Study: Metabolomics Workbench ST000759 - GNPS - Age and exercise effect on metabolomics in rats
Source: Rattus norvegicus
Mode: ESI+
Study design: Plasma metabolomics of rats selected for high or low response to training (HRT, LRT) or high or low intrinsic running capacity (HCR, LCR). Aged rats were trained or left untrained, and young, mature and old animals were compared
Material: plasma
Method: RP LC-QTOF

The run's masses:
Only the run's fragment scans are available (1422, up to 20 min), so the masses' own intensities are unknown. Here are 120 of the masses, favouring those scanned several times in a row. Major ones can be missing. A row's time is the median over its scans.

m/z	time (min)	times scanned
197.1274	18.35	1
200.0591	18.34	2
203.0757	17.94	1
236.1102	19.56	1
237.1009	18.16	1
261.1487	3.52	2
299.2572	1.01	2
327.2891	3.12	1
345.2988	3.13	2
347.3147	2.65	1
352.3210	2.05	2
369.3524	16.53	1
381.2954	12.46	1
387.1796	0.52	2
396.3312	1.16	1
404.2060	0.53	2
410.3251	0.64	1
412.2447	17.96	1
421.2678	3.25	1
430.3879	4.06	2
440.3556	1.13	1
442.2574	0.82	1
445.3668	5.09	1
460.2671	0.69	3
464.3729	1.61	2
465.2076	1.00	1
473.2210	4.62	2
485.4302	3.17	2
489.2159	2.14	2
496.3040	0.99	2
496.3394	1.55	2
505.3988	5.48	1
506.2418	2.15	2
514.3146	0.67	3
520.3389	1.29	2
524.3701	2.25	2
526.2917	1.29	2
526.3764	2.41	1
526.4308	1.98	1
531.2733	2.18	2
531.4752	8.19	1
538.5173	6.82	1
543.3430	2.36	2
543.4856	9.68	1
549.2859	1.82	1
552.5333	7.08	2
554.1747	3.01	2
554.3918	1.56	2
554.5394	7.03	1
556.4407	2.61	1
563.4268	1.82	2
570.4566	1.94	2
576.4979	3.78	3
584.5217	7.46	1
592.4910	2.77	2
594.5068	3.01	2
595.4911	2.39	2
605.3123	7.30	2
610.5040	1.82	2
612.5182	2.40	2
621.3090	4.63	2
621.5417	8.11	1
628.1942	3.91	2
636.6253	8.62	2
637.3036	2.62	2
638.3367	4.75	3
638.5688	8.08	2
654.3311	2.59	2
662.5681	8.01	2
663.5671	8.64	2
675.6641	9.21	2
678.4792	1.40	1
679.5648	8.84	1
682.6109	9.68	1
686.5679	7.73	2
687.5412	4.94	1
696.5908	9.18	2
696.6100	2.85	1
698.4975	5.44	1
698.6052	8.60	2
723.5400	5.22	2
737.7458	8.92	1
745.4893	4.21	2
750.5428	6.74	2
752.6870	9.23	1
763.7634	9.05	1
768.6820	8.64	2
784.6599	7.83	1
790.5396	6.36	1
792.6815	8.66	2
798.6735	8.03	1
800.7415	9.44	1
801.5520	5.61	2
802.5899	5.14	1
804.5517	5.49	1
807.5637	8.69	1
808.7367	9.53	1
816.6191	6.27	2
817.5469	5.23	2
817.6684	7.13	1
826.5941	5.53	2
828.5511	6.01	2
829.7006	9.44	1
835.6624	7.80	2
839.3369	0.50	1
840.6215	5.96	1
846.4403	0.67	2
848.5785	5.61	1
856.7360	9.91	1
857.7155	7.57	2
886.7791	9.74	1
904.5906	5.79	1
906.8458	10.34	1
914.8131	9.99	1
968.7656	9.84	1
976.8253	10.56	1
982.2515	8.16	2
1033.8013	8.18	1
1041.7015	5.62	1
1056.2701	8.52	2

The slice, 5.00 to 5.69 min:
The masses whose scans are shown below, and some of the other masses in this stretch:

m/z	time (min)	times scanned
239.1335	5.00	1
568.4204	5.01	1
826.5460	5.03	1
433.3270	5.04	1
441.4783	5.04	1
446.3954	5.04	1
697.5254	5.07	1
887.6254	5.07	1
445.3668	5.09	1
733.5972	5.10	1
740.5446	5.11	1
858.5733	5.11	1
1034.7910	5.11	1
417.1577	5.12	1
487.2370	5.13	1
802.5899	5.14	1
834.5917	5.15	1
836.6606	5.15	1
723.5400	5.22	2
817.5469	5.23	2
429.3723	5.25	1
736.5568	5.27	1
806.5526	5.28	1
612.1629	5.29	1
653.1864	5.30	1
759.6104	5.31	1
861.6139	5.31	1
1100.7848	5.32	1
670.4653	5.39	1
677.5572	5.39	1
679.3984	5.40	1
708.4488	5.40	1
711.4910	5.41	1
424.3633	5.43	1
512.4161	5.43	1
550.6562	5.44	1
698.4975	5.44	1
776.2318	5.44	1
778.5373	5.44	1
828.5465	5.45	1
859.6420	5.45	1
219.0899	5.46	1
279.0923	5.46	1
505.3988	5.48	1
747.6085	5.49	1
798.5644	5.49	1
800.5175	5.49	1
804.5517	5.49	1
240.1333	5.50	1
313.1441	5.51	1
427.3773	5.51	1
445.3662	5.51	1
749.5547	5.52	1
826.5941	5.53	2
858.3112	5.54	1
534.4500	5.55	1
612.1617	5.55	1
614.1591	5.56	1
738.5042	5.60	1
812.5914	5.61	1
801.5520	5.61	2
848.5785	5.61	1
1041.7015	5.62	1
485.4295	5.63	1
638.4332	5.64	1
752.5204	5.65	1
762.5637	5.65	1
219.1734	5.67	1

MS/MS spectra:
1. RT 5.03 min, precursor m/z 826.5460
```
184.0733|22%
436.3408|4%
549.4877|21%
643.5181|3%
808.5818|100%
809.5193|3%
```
Ion formula C41H81NO13P+; adduct and structure open.

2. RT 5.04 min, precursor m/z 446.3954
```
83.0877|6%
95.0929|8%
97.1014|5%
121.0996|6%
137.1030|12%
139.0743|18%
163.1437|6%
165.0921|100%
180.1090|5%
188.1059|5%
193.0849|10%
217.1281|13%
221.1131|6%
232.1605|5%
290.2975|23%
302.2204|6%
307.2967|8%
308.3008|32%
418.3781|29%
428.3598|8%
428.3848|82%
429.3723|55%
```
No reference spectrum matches. Formula: undetermined. Losses from the precursor: NH3 to 429.3723. Small ions: 165.0921 C10H13O2+, 163.1437 C7H19N2O2+, 97.1014 C7H13+.

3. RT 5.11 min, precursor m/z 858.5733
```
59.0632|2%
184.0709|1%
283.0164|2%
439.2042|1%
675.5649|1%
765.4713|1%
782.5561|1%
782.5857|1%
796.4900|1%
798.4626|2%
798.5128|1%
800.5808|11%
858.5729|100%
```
Tentative composition C50H76N5O7+. Another ion of the same compound would help confirm this. Confidence 0.61.
Peaks: 184.0709: C7H10N3O3+ | 675.5649: C48H71N2+ (loss of C2H5N3O7) | 800.5808: C49H76N4O5+• | 858.5729: precursor

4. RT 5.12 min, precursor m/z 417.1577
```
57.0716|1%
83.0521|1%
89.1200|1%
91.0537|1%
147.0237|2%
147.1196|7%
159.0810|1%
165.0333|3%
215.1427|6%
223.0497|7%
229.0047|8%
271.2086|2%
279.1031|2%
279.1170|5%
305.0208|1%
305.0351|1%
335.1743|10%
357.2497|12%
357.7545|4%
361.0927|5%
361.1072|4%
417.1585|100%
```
Ion formula C19H31O6P2+; adduct and structure open. This scan alone may not settle the call.

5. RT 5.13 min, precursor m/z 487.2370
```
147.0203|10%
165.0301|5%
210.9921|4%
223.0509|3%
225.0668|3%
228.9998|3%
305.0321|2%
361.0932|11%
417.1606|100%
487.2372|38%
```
Ion C24H41O6P2+, likely [M+H]+ of C24H40O6P2; structure open. Confidence 0.78.
Ranked candidates for C24H40O6P2 [M+H]+: CC(C)(C)COP1OCC2(CO1)COP(Oc1ccc(C(C)(C)C)cc1C(C)(C)C)OC2 (in silico) 0.20 | none of these 0.80
Peaks: 147.0203: C5H8O3P+ | 417.1606: C19H31O6P2+ (loss of C5H10) | 487.2372: precursor

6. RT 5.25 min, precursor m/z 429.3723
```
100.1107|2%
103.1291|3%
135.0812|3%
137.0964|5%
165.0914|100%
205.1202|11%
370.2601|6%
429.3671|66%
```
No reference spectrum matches. Tentative formulas, best first: C29H49O2+ 0.72. Under C29H49O2+: fragments: 165.0914 C10H13O2+, 137.0964 C9H13O+.

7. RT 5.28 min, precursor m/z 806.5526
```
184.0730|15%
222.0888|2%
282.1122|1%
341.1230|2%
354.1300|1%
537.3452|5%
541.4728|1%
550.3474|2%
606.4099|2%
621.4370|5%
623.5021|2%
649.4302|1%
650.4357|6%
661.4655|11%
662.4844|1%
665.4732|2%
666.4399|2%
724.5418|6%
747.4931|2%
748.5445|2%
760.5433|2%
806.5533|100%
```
Tentative composition C42H81NO11P+. Confidence 0.51.
Peaks: 184.0730: C5H15NO4P+ | 222.0888: C8H17NO4P+ | 341.1230: C16H21O8+ | 541.4728: C33H66O3P+ | 806.5533: precursor

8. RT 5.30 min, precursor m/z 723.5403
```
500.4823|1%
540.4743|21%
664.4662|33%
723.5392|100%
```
A weak lead: SM 34:2;O2, C39H77N2O6P, [M+Na]+. Confidence 0.55.
Peaks: 540.4743: C34H63NNaO2+ (loss of C5H14NO4P) | 664.4662: C36H68NNaO6P+ (loss of C3H9N) | 723.5392: precursor

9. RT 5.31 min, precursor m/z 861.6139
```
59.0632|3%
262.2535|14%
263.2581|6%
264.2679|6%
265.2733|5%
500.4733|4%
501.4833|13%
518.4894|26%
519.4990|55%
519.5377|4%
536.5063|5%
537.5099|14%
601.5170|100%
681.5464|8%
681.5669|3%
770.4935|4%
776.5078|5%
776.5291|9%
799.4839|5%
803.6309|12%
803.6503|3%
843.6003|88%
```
A weak lead: Hex2Cer 34:2;O2, C46H85NO13, [M+H]+. What was isolated is the M+1 isotope of that ion. Confidence 0.53.

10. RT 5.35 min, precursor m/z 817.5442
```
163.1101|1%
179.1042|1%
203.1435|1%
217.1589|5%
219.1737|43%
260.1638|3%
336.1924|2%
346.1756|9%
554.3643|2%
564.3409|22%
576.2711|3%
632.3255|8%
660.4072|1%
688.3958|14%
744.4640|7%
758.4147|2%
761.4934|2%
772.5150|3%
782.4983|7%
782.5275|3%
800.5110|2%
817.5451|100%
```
Ion C48H73N4O7+, likely [M+NH4]+ of C48H69N3O7; structure open. Confidence 0.71.
Ranked candidates for C48H69N3O7 [M+NH4]+: CC(C)(C)c1cc(Cn2c(=O)n(Cc3cc(C(C)(C)C)c(O)c(C(C)(C)C)c3)c(=O)n(C(O)c3cc(C(C)(C)C)c(O)c(C(C)(C)C)c3)c2=O)cc(C(C)(C)C)c1O (in silico) 0.12 | CC(C)(C)c1cc(Cn2c(=O)n(Cc3cc(C(C)(C)C)c(O)c(C(C)(C)C)c3)c(=O)n(Cc3cc(C(C)(C)C)c(O)c(C(C)(C)CO)c3)c2=O)cc(C(C)(C)C)c1O (in silico) 0.04 | none of these 0.84
Peaks: 217.1589: C15H21O+ | 336.1924: C17H26N3O4+ | 346.1756: C18H24N3O4+ | 554.3643: C37H48NO3+ | 564.3409: C33H46N3O5+ | 576.2711: C32H38N3O7+ | 688.3958: C40H54N3O7+ (loss of C8H19N) | 744.4640: C44H62N3O7+ (loss of C4H11N) | 817.5451: precursor

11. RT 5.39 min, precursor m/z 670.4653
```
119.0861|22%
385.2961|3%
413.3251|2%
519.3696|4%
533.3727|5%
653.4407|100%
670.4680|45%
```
Ion C40H64NO7+, likely [M+NH4]+ of C40H60O7; structure open. Confidence 0.79.
Peaks: 119.0861: C9H11+ | 653.4407: C40H61O7+ (loss of NH3) | 670.4680: precursor

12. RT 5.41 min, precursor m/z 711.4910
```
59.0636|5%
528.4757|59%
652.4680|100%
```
Tentative composition C42H67N2O7+. Another ion of the same compound would help confirm this. Confidence 0.81.
Peaks: 652.4680: C41H64O6+•

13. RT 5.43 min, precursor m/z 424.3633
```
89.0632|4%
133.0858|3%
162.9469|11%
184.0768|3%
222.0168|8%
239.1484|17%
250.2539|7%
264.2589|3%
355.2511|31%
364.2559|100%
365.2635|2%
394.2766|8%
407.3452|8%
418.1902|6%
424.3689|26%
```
Tentative composition C22H50NO6+. The call may need more than this one scan. Some main peaks are unassigned, so the spectrum may be mixed.

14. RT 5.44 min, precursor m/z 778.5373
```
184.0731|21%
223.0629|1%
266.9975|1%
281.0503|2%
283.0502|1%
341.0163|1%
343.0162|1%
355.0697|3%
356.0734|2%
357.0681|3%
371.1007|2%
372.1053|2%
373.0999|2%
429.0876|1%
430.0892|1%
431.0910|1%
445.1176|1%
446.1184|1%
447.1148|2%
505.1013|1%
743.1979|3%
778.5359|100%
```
PC 36:6, C44H76NO8P, [M+H]+; phosphatidylcholine by its class-specific fragments.
Peaks: 184.0731: C5H15NO4P+ | 778.5359: precursor

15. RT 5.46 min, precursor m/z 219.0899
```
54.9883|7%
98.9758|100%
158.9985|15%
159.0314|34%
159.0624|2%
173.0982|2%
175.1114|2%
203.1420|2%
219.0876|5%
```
Reads as metal adduct ion. Confidence 0.71.

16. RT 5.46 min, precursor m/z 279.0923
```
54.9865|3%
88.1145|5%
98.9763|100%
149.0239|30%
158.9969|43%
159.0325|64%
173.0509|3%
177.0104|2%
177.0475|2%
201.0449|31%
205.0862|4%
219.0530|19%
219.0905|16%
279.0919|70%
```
Ion formula C18H16OP+; adduct and structure open. Some main peaks are unassigned, so the spectrum may be mixed.

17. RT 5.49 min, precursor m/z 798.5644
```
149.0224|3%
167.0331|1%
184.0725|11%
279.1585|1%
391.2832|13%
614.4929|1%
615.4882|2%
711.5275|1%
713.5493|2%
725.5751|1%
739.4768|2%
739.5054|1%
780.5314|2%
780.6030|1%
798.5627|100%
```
Tentative composition C44H81NO9P+. Confidence 0.74.
Peaks: 279.1585: C16H23O4+ | 391.2832: C24H39O4+ | 615.4882: C39H68O3P+ (loss of C5H13NO6) | 713.5493: C41H78O7P+ (loss of C3H3NO2) | 780.5314: C44H77O9P+• | 798.5627: precursor

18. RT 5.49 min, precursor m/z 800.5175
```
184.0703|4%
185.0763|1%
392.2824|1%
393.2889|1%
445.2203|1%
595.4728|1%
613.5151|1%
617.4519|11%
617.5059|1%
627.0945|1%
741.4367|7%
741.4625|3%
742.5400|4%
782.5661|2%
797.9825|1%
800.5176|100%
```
Appears at about the same time as scan 14, and the two masses fit one molecule, C44H76NO8P, as [M+H]+ there and [M+Na]+ here. A weak lead: PC 36:6, C44H76NO8P, [M+Na]+. Confidence 0.57.

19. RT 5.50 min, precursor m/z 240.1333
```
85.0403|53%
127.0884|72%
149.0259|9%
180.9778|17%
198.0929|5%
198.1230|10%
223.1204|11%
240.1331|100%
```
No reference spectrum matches. Formula: undetermined. Losses from the precursor: C2H2O to 198.1230. Small ions: 85.0403 C3H5N2O+.

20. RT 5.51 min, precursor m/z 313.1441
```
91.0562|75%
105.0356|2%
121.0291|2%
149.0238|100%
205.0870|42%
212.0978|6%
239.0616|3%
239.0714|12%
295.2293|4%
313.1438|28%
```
[M+H]+ of C19H20O4; probably Benzyl butyl phthalate, CCCCOC(=O)c1ccccc1C(=O)OCc1ccccc1 or a near isomer. Confidence 0.81.
Ranked candidates for C19H20O4 [M+H]+: Benzyl butyl phthalate, CCCCOC(=O)c1ccccc1C(=O)OCc1ccccc1 0.45 | none of these 0.55
Peaks: 149.0238: C8H5O3+ (loss of C11H16O) | 205.0870: C12H13O3+ (loss of C7H8O) | 239.0714: C15H11O3+ (loss of C4H10O) | 313.1438: precursor

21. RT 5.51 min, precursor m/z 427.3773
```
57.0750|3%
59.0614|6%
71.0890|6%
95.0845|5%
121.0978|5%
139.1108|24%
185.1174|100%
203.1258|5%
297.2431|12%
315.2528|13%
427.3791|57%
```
Ion C26H51O4+, likely [M+H]+ of C26H50O4; structure open. Confidence 0.93. Class: Fatty Acyls. This scan alone may not settle the call.
Peaks: 185.1174: C10H17O3+ | 297.2431: C18H33O3+ (loss of C8H18O) | 315.2528: C18H35O4+ (loss of C8H16) | 427.3791: precursor

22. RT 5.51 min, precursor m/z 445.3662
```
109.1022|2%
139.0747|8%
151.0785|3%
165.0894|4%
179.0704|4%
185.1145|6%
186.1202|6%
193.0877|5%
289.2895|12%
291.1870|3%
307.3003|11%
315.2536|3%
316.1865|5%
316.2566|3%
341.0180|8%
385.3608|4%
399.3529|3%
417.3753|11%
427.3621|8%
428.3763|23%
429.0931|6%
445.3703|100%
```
Tentative composition C29H49O3+.

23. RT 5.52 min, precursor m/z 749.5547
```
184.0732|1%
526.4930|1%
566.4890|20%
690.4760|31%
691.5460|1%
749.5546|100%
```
Ion formula C41H79N2NaO6P+; adduct and structure open.

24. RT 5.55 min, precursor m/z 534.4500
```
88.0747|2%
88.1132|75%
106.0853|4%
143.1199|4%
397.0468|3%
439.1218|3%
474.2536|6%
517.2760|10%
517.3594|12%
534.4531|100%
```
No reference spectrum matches. Tentative formulas, best first: C33H60NO4+ 0.16. Small ions: 88.1132 C5H14N+.

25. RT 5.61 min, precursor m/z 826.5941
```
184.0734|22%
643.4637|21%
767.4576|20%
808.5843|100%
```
Probably PC 38:4;O, C46H84NO9P, as [M+H]+. Another ion of the same compound would help confirm this. Confidence 0.82.
Peaks: 184.0734: C5H15NO4P+ | 808.5843: C46H83NO8P+ (loss of H2O)

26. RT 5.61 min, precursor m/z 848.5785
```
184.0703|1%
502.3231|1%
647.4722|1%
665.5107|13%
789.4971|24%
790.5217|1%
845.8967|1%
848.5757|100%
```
Ion formula C46H84NNaO9P+; adduct and structure open.

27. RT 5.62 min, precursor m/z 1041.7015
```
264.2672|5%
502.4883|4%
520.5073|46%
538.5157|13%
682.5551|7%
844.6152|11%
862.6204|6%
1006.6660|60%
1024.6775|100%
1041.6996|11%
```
Ion C52H101N2O18+, likely [M+NH4]+ of C52H97NO18; structure open. Confidence 0.98. Class: Sphingolipids.
Peaks: 844.6152: C46H86NO12+ (loss of C6H15NO6) | 1006.6660: C52H96NO17+ (loss of H2O + NH3) | 1024.6775: C52H98NO18+ (loss of NH3) | 1041.6996: precursor

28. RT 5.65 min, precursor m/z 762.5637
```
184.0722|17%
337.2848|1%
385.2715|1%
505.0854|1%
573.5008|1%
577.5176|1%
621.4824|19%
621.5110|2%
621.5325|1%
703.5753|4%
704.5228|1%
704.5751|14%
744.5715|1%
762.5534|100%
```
Tentative composition C41H81NO9P+.

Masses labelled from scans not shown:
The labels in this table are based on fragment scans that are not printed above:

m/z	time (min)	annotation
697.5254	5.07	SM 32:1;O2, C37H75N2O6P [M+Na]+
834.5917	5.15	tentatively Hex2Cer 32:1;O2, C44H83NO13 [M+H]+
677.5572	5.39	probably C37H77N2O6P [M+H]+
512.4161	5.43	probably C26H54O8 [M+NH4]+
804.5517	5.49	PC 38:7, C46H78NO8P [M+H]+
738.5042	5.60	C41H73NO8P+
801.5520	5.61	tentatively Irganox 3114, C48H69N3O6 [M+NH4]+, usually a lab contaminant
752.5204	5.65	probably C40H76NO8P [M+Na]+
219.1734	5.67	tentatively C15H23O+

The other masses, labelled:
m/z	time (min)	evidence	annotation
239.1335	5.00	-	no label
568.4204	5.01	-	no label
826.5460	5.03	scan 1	probably C41H81NO13P+
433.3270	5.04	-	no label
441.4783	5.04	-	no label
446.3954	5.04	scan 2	no label
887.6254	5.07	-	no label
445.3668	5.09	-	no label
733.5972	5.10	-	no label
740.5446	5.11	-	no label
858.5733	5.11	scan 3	tentatively C50H76N5O7+
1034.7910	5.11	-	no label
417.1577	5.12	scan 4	probably C19H31O6P2+
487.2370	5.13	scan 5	probably C24H40O6P2 [M+H]+
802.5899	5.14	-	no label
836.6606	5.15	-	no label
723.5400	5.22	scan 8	tentatively SM 34:2;O2, C39H77N2O6P [M+Na]+
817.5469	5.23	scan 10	probably C48H69N3O7 [M+NH4]+
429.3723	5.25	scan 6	no label
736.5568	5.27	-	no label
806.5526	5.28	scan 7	tentatively C42H81NO11P+
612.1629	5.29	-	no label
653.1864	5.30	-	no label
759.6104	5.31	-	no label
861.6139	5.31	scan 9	perhaps an isotope peak of C46H86NO13+
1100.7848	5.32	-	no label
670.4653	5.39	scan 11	probably C40H60O7 [M+NH4]+
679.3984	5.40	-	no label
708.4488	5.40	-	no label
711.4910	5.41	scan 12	tentatively C42H67N2O7+
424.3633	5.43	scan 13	tentatively C22H50NO6+ (the spectrum may be mixed)
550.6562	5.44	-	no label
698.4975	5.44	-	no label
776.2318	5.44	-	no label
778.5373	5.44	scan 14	PC 36:6, C44H76NO8P [M+H]+
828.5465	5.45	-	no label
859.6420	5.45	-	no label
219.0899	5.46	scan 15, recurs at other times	probably a metal adduct ion (perhaps background, or a peak's tail)
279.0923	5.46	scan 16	probably C18H16OP+ (the spectrum may be mixed)
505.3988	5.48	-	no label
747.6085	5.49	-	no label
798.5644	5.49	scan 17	tentatively C44H81NO9P+
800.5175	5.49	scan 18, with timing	probably [M+Na]+ of the molecule that gives 778.5373 (PC 36:6)
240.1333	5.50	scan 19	no label
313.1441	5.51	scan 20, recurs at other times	likely Benzyl butyl phthalate or an isomer, C19H20O4 [M+H]+, usually a lab contaminant (perhaps background, or a peak's tail)
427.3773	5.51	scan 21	probably C26H50O4 [M+H]+
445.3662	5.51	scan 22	tentatively C29H49O3+
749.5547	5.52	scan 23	probably C41H79N2NaO6P+
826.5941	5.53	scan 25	likely PC 38:4;O, C46H84NO9P [M+H]+
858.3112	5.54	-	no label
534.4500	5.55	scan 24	no label
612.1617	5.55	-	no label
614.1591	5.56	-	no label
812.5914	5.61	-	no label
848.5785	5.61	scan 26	probably C46H84NNaO9P+
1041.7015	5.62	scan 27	probably C52H97NO18 [M+NH4]+
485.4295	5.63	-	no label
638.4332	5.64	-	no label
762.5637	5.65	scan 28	tentatively C41H81NO9P+

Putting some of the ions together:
- At 5.44 min, 2 masses probably come from one molecule, PC 36:6 (C44H76NO8P): 778.5373 [M+H]+ and 800.5175 [M+Na]+.